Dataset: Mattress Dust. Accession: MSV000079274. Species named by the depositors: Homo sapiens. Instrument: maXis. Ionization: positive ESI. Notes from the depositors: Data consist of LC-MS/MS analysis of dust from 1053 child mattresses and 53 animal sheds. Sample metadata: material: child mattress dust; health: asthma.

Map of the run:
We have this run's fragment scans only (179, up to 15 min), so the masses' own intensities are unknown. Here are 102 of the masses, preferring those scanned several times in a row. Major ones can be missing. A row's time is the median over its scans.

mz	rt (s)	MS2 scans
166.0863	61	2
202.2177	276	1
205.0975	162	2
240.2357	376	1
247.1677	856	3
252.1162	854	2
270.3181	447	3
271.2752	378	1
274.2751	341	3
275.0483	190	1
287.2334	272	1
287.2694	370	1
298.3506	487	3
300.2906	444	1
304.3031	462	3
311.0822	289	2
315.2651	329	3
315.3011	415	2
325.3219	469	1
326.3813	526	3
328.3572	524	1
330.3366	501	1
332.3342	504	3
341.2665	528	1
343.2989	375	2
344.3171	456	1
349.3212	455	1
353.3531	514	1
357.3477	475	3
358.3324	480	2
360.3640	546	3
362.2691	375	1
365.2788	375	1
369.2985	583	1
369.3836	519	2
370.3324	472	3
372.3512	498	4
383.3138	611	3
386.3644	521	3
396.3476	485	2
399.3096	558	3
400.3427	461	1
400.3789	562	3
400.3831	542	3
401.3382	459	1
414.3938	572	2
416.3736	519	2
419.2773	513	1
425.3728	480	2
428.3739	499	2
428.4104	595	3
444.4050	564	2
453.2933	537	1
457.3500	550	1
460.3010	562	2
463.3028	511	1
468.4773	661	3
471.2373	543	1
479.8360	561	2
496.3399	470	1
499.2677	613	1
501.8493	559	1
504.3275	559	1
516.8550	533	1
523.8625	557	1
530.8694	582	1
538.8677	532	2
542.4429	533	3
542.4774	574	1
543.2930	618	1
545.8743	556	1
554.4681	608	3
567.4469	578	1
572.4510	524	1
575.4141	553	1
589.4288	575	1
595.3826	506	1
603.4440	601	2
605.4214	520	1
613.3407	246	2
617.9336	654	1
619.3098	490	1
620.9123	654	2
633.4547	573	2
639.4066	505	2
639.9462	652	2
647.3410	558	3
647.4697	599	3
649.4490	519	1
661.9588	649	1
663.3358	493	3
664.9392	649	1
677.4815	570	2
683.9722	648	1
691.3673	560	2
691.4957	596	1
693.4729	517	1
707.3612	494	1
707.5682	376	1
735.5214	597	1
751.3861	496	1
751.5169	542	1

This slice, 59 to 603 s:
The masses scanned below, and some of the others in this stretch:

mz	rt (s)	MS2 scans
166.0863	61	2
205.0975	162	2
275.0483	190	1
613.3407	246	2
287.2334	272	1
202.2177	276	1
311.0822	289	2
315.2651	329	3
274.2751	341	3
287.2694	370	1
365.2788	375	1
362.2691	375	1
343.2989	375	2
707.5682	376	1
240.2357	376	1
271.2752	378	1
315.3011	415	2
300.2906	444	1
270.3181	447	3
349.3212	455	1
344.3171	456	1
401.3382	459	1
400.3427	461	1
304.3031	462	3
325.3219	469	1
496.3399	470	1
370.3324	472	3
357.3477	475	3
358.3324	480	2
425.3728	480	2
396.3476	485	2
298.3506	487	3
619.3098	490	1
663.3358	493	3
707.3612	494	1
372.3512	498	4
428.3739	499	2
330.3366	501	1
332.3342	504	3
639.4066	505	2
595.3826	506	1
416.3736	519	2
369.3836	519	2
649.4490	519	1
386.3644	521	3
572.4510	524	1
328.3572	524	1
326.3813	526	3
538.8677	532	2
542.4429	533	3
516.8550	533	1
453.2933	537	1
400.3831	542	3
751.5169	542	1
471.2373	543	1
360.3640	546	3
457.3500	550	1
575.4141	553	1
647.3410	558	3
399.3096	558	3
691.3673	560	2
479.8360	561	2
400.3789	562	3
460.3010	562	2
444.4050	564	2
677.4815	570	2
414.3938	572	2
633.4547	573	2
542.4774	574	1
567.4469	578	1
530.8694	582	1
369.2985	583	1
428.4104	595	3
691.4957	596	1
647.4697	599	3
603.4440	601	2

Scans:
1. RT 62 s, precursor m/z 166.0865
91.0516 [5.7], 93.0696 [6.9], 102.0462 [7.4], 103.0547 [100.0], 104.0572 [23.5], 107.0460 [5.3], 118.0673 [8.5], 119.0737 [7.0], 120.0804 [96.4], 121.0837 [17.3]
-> [M+H]+ of C9H11NO2. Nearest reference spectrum Phenylalanine, NC(Cc1ccccc1)C(=O)O; the fit is partial, so an isomer is as likely. (Organic acids and derivatives > Carboxylic acids and derivatives).
Peak formulas, by exact mass: 120.0804 C8H10N+; 103.0547 C8H7+; 93.0696 C7H9+

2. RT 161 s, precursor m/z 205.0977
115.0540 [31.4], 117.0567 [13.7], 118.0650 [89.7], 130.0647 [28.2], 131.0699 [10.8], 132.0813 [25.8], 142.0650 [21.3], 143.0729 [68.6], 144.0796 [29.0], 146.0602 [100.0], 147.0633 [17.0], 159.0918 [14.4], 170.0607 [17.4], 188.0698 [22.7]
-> Tryptophan, C11H12N2O2, [M+H]+, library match (level 2). SMILES NC(Cc1c[nH]c2ccccc12)C(=O)O. (Organoheterocyclic compounds / Indoles and derivatives).
Peak formulas, by exact mass: 188.0698 C11H10NO2+; 170.0607 C11H8NO+; 159.0918 C10H11N2+ tryptophan immonium; 146.0602 C9H8NO+; 144.0796 C10H10N+; 142.0650 C10H8N+; 132.0813 C9H10N+; 130.0647 C9H8N+ indolylmethyl (quinolinium); 118.0650 C8H8N+; 115.0540 C9H7+

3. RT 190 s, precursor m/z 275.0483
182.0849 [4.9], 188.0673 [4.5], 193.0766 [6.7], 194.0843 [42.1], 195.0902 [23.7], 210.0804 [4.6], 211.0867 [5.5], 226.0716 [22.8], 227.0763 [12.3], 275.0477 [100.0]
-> Putatively Ensulizole (C13H10N2O3S, [M+H]+): O=S(=O)(O)c1ccc2[nH]c(-c3ccccc3)nc2c1. Belongs to Benzimidazoles.
Peak formulas, by exact mass: 275.0477 precursor; 211.0867 C13H11N2O+; 195.0902 C13H11N2+; 193.0766 C13H9N2+

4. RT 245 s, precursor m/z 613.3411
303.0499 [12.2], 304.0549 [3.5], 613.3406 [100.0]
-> Composition C26H54NaO14+; not identified further. This ion alone may not settle the call.

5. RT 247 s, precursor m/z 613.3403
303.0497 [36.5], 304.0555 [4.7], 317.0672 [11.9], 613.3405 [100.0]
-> Composition C26H54NaO14+; not identified further. This ion alone may not settle the call.

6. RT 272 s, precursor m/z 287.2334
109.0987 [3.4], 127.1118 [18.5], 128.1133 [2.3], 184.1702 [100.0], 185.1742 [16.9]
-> [M+H]+ of C15H30N2O3, probably carboxymethyl-dimethyl-[3-(octanoylamino)propyl]azanium, CCCCCCCC(=O)NCCC[N+](C)(C)CC(=O)[O-]. Confidence 0.82.
Peak formulas, by exact mass: 184.1702 C11H22NO+; 127.1118 C8H15O+
Candidates for C15H30N2O3 [M+H]+, with the chance of each: carboxymethyl-dimethyl-[3-(octanoylamino)propyl]azanium, CCCCCCCC(=O)NCCC[N+](C)(C)CC(=O)[O-], p=0.82; none of these, p=0.18

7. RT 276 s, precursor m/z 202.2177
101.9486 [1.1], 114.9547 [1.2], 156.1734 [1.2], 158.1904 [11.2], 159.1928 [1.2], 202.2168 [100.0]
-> Ion formula probably C12H28NO+. Confidence 0.72. Class: Organonitrogen compounds.
Peak formulas, by exact mass: 202.2168 precursor; 158.1904 C10H24N+; 156.1734 C10H22N+
Candidates for C12H28NO [M]+, with the chance of each: 2-hydroxyethyl-dimethyl-octylazanium, CCCCCCCC[N+](C)(C)CCO, p=0.43; none of these, p=0.57

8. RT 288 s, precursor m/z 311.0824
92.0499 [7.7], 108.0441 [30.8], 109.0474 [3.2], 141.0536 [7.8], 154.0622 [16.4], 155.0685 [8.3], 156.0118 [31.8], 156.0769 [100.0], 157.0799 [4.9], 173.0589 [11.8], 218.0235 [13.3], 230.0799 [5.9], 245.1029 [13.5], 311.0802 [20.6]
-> [M+H]+ of C12H14N4O4S, probably Sulfadimethoxine, COc1cc(NS(=O)(=O)c2ccc(N)cc2)nc(OC)n1. Confidence 0.78. Class: Benzene and substituted derivatives.
Peak formulas, by exact mass: 311.0802 precursor; 245.1029 C12H13N4O2+; 218.0235 C6H8N3O4S+; 156.0769 C6H10N3O2+; 156.0118 C6H6NO2S+; 141.0536 C7H9O3+; 108.0441 C6H6NO+; 92.0499 C6H6N+
Candidates for C12H14N4O4S [M+H]+, with the chance of each: Sulfadimethoxine, COc1cc(NS(=O)(=O)c2ccc(N)cc2)nc(OC)n1, p=0.78; sulphamoprine, COc1cc(OC)nc(NS(=O)(=O)c2ccc(N)cc2)n1, p=0.09; Sulfadoxine, COc1ncnc(NS(=O)(=O)c2ccc(N)cc2)c1OC, p=0.05; none of these, p=0.08

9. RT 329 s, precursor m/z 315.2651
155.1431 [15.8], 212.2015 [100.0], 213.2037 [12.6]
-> Tentatively 2-[3-(decanoylamino)propyl-dimethylazaniumyl]acetate, CCCCCCCCCC(=O)NCCC[N+](C)(C)CC(=O)[O-] (C17H34N2O3, [M+H]+). Confidence 0.54.
Peak formulas, by exact mass: 212.2015 C13H26NO+; 155.1431 C10H19O+
Candidates for C17H34N2O3 [M+H]+, with the chance of each: 2-[3-(decanoylamino)propyl-dimethylazaniumyl]acetate, CCCCCCCCCC(=O)NCCC[N+](C)(C)CC(=O)[O-], p=0.54; none of these, p=0.46

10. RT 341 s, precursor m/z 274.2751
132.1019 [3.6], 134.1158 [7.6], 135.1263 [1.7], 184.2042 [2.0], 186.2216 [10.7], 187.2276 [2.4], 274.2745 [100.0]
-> Likely formula C16H36NO2 ([M]+, ion C16H36NO2+). Confidence 0.98.
Peak formulas, by exact mass: 274.2745 precursor; 186.2216 C12H28N+; 184.2042 C12H26N+; 134.1158 C6H16NO2+; 132.1019 C6H14NO2+
Candidates for C16H36NO2 [M]+, with the chance of each: decyl-[2-(2-hydroxyethoxy)ethyl]-dimethylazanium, CCCCCCCCCC[N+](C)(C)CCOCCO, p=0.19; decyl-(2-hydroxy-3-methoxypropyl)-dimethylazanium, CCCCCCCCCC[N+](C)(C)CC(O)COC, p=0.14; CCCCCCCCCC[N+](C)(C)CCC(O)CO (in silico), p=0.04; none of these, p=0.63

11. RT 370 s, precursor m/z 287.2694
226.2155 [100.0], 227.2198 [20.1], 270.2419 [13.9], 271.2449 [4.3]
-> Likely formula C16H34N2O2 ([M+H]+, ion C16H35N2O2+). Confidence 0.99.
Peak formulas, by exact mass: 270.2419 C16H32NO2+; 226.2155 C14H28NO+
Candidates for C16H34N2O2 [M+H]+, with the chance of each: N-[2-(2-hydroxyethylamino)ethyl]dodecanamide, CCCCCCCCCCCC(=O)NCCNCCO, p=0.47; N-(2-aminoethyl)-N-(2-hydroxyethyl)dodecanamide, CCCCCCCCCCCC(=O)N(CCN)CCO, p=0.05; none of these, p=0.48

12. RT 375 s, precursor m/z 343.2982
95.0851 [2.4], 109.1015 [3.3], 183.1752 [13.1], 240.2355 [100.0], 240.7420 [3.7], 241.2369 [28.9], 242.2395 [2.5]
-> Composition C19H39N2O3+; not identified further. This ion alone may not settle the call. Some main peaks are unassigned, so the spectrum may be mixed.

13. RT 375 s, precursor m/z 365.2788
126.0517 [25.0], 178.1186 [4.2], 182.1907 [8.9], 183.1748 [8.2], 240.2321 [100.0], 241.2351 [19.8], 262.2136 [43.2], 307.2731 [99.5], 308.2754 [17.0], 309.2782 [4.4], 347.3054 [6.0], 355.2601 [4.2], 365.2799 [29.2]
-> Lauramidopropyl betaine, CCCCCCCCCCCC(=O)NCCC[N+](C)(C)CC(=O)[O-] or a close isomer (C19H38N2O3, [M+Na]+). Confidence 0.97. Class: Carboxylic acids and derivatives.
Peak formulas, by exact mass: 365.2799 precursor; 240.2321 C15H30NO+; 183.1748 C12H23O+; 182.1907 C12H24N+; 178.1186 C9H17NNaO+; 126.0517 C4H9NNaO2+

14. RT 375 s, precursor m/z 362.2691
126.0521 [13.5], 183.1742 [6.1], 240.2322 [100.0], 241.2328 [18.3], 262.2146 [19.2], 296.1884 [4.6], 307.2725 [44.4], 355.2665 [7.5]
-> Ion formula probably C20H37NNaO3+. This ion alone may not settle the call. Confidence 0.87.
Peak formulas, by exact mass: 240.2322 C15H30NO+; 183.1742 C12H23O+; 126.0521 C4H9NNaO2+

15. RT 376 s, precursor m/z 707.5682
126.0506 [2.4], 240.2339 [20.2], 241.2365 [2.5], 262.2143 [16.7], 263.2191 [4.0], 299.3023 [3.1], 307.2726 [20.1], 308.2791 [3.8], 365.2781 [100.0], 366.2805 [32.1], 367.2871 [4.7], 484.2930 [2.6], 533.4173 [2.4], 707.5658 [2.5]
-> Elutes with scan 13, and the two masses fit one molecule, C19H38N2O3, as [M+Na]+ there and [2M+Na]+ here. That would make the ion C38H76N4NaO6+.
Peak formulas, by exact mass: 707.5658 precursor; 240.2339 C15H30NO+

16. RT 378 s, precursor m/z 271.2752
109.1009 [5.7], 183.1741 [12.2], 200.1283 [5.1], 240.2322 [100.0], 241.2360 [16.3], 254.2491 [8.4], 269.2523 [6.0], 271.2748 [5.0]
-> Likely formula C16H34N2O ([M+H]+, ion C16H35N2O+). Confidence 0.99.
Peak formulas, by exact mass: 271.2748 precursor; 254.2491 C16H32NO+; 240.2322 C15H30NO+; 183.1741 C12H23O+; 109.1009 C8H13+

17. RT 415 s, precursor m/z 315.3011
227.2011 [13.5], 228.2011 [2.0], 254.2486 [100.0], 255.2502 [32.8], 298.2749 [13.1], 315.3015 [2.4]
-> Likely formula C18H38N2O2 ([M+H]+, ion C18H39N2O2+). Confidence 0.98.
Peak formulas, by exact mass: 315.3015 precursor; 298.2749 C18H36NO2+; 254.2486 C16H32NO+; 227.2011 C14H27O2+

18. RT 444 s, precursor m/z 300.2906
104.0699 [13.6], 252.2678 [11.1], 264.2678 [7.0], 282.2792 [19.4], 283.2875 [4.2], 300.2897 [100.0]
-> Likely formula C18H37NO2 ([M+H]+, ion C18H38NO2+). Confidence 0.82.
Peak formulas, by exact mass: 300.2897 precursor; 282.2792 C18H36NO+; 264.2678 C18H34N+; 252.2678 C17H34N+; 104.0699 C4H10NO2+

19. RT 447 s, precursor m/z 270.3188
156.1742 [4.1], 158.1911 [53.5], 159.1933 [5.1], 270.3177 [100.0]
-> Composition C18H40N+; not identified further. Confidence 0.95. Class: Organonitrogen compounds.
Peak formulas, by exact mass: 270.3177 precursor; 158.1911 C10H24N+; 156.1742 C10H22N+
Candidates for C18H40N [M]+, with the chance of each: Dimethyldioctylammonium, CCCCCCCC[N+](C)(C)CCCCCCCC, p=0.47; none of these, p=0.53

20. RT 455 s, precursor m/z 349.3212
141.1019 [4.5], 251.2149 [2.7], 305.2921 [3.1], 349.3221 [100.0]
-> Composition C20H42N2NaO+; not identified further. This ion alone may not settle the call.

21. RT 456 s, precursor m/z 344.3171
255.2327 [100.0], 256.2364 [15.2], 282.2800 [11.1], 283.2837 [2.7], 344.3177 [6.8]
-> Ion formula probably C20H42NO3+. Confidence 0.74.
Peak formulas, by exact mass: 344.3177 precursor; 282.2800 C18H36NO+; 255.2327 C16H31O2+

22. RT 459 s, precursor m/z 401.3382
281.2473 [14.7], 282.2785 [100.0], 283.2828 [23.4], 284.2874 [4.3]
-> Tentatively CCCCCCCCCCCCCCCC(=O)NCCN(CCO)CC(=O)O or a related isomer (C22H44N2O4, [M+H]+). Confidence 0.63. Class: Carboxylic acids and derivatives.
Peak formulas, by exact mass: 282.2785 C18H36NO+; 281.2473 C18H33O2+

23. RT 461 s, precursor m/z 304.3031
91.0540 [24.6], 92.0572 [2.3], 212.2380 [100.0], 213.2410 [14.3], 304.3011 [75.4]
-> Ion formula probably C21H38N+. Confidence 0.79.
Peak formulas, by exact mass: 304.3011 precursor; 212.2380 C14H30N+; 91.0540 C7H7+

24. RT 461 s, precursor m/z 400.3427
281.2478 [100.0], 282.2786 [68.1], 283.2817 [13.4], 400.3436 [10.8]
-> Composition C23H46NO4+; not identified further. This scan alone may not settle the call. Confidence 0.96.
Peak formulas, by exact mass: 400.3436 precursor; 282.2786 C18H36NO+; 281.2478 C18H33O2+

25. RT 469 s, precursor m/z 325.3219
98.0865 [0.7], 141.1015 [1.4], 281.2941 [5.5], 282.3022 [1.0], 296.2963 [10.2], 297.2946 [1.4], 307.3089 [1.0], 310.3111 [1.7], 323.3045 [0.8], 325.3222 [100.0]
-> Likely formula C20H40N2O ([M+H]+, ion C20H41N2O+). Confidence 0.83.
Peak formulas, by exact mass: 325.3222 precursor; 307.3089 C20H39N2+; 296.2963 C19H38NO+; 281.2941 C18H37N2+; 141.1015 C7H13N2O+
Candidates for C20H40N2O [M+H]+, with the chance of each: 2-(2-pentadecyl-4,5-dihydroimidazol-1-yl)ethanol, CCCCCCCCCCCCCCCC1=NCCN1CCO, p=0.44; none of these, p=0.56

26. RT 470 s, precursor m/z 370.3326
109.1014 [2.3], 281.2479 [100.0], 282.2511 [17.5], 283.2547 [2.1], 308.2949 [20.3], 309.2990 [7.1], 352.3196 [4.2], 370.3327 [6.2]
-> Composition C22H44NO3+; not identified further. Confidence 0.99.
Peak formulas, by exact mass: 370.3327 precursor; 352.3196 C22H42NO2+; 308.2949 C20H38NO+; 281.2479 C18H33O2+

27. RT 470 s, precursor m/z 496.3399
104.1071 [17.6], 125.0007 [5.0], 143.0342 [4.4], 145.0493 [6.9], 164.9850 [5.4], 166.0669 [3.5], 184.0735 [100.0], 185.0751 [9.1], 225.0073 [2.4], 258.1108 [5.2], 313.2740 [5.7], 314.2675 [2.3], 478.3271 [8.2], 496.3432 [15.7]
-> [M+H]+ of LPC 16:0, C24H50NO7P (rule-based lipid annotation).
Peak formulas, by exact mass: 496.3432 precursor; 478.3271 C24H49NO6P+; 313.2740 C19H37O3+; 145.0493 C6H9O4+; 143.0342 C6H7O4+; 125.0007 C2H6O4P+; 104.1071 C5H14NO+

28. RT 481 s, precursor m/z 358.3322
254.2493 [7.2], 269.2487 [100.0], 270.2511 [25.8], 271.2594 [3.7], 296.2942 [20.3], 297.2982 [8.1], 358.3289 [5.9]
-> Composition C21H44NO3+; not identified further. Confidence 0.99.
Peak formulas, by exact mass: 358.3289 precursor; 296.2942 C19H38NO+; 269.2487 C17H33O2+; 254.2493 C16H32NO+

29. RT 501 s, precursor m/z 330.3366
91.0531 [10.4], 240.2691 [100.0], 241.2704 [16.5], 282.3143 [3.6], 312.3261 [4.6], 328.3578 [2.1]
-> Composition C20H44NO2+; not identified further. Confidence 0.99.
Peak formulas, by exact mass: 312.3261 C20H42NO+; 240.2691 C16H34N+

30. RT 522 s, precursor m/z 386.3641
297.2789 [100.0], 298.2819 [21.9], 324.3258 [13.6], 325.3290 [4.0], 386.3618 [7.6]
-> Composition C23H48NO3+; not identified further. Confidence 0.91. Class: Fatty Acyls.
Peak formulas, by exact mass: 386.3618 precursor; 324.3258 C21H42NO+; 297.2789 C19H37O2+

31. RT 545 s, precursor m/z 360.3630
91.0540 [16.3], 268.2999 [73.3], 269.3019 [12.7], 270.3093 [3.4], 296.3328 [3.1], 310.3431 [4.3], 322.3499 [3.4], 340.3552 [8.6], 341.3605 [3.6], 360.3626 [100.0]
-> Cetalkonium, CCCCCCCCCCCCCCCC[N+](C)(C)Cc1ccccc1 or a close isomer (C25H46N, [M]+). Confidence 0.95. Class: Benzene and substituted derivatives.
Peak formulas, by exact mass: 360.3626 precursor; 322.3499 C22H44N+; 310.3431 C21H44N+; 296.3328 C20H42N+; 268.2999 C18H38N+; 91.0540 C7H7+

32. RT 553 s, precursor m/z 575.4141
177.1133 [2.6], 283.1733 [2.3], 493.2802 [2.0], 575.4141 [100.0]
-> Likely formula C29H60O9 ([M+Na]+, ion C29H60NaO9+). Confidence 0.93. Class: Organooxygen compounds. This ion alone may not settle the call.
Peak formulas, by exact mass: 575.4141 precursor; 283.1733 C12H27O7+; 177.1133 C8H17O4+

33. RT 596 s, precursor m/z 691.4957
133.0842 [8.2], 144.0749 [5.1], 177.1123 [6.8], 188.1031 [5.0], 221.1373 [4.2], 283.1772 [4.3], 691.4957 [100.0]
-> Likely formula C35H72O11 ([M+Na]+, ion C35H72NaO11+). This ion alone may not settle the call. Confidence 0.77.
Peak formulas, by exact mass: 691.4957 precursor; 283.1772 C12H27O7+; 221.1373 C10H21O5+; 177.1123 C8H17O4+; 133.0842 C6H13O3+

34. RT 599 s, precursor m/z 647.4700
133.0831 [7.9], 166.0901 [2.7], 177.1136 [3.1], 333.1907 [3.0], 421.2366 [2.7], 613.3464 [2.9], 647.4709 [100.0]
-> Ion formula probably C33H68NaO10+.

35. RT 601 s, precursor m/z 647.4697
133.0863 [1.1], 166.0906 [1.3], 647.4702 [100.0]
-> Ion formula probably C33H68NaO10+. This scan alone may not settle the call.

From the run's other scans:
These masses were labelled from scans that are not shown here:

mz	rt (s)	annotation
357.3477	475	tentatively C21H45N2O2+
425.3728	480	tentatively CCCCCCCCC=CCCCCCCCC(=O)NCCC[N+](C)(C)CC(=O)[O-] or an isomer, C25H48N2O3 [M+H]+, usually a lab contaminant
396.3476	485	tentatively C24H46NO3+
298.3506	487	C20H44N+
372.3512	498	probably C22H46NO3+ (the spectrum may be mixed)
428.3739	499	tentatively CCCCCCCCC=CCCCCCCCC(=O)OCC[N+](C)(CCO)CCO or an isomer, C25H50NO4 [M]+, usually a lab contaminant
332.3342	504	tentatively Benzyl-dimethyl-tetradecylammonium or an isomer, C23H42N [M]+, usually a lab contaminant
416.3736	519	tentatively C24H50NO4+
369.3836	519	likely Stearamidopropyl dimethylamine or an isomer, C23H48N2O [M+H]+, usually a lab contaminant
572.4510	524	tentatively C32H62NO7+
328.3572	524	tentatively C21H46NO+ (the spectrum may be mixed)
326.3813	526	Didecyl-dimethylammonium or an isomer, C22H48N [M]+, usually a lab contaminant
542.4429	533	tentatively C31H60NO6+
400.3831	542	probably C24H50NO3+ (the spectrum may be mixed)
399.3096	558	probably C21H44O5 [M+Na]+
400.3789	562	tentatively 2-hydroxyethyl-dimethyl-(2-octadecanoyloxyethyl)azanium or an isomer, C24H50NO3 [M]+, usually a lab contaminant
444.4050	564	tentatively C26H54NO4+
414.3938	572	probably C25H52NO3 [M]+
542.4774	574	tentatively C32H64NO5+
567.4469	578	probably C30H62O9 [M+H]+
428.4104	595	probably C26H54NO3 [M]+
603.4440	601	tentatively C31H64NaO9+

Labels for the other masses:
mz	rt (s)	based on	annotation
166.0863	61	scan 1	tentatively Phenylalanine or an isomer, C9H11NO2 [M+H]+
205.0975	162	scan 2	putatively Tryptophan, C11H12N2O2 [M+H]+
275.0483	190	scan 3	putatively Ensulizole, C13H10N2O3S [M+H]+, usually a lab contaminant
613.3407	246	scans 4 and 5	probably C26H54NaO14+
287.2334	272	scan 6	likely carboxymethyl-dimethyl-[3-(octanoylamino)propyl]azanium, C15H30N2O3 [M+H]+, usually a lab contaminant
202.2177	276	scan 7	tentatively C12H28NO+
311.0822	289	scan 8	likely Sulfadimethoxine, C12H14N4O4S [M+H]+, often an added standard
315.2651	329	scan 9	tentatively 2-[3-(decanoylamino)propyl-dimethylazaniumyl]acetate, C17H34N2O3 [M+H]+, usually a lab contaminant
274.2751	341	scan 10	probably C16H36NO2 [M]+
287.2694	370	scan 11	probably C16H34N2O2 [M+H]+
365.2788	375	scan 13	Lauramidopropyl betaine or an isomer, C19H38N2O3 [M+Na]+, usually a lab contaminant
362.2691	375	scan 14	tentatively C20H37NNaO3+
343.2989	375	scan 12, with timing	probably [M+H]+ of the molecule that gives 365.2788 (Lauramidopropyl betaine or an isomer), usually a lab contaminant
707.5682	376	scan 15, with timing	probably [2M+Na]+ of the molecule that gives 365.2788 (Lauramidopropyl betaine or an isomer), usually a lab contaminant
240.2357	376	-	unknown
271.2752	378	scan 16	probably C16H34N2O [M+H]+
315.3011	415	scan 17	probably C18H38N2O2 [M+H]+
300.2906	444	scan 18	probably C18H37NO2 [M+H]+
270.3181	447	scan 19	C18H40N+
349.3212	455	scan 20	probably C20H42N2NaO+
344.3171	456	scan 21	tentatively C20H42NO3+
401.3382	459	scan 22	tentatively CCCCCCCCCCCCCCCC(=O)NCCN(CCO)CC(=O)O or an isomer, C22H44N2O4 [M+H]+, usually a lab contaminant
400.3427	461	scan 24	probably C23H46NO4+
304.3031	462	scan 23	tentatively C21H38N+
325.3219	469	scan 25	probably C20H40N2O [M+H]+
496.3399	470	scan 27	LPC 16:0, C24H50NO7P [M+H]+
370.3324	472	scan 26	C22H44NO3+
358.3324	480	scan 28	C21H44NO3+
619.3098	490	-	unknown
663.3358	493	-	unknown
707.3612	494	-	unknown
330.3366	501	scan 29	C20H44NO2+
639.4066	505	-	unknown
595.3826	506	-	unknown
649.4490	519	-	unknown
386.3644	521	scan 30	C23H48NO3+
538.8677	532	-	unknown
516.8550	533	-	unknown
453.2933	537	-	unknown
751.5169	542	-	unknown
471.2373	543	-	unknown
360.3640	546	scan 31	Cetalkonium or an isomer, C25H46N [M]+, usually a lab contaminant
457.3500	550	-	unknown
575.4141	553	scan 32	probably C29H60O9 [M+Na]+
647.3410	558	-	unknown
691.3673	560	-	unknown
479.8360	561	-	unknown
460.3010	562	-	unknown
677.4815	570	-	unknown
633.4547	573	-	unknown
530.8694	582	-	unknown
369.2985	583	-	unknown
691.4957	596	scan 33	probably C35H72O11 [M+Na]+
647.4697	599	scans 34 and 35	tentatively C33H68NaO10+

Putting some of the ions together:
- At 375 s, 3 masses probably come from one molecule, Lauramidopropyl betaine or an isomer (C19H38N2O3), usually a lab contaminant: 365.2788 [M+Na]+, 343.2989 [M+H]+ and 707.5682 [2M+Na]+.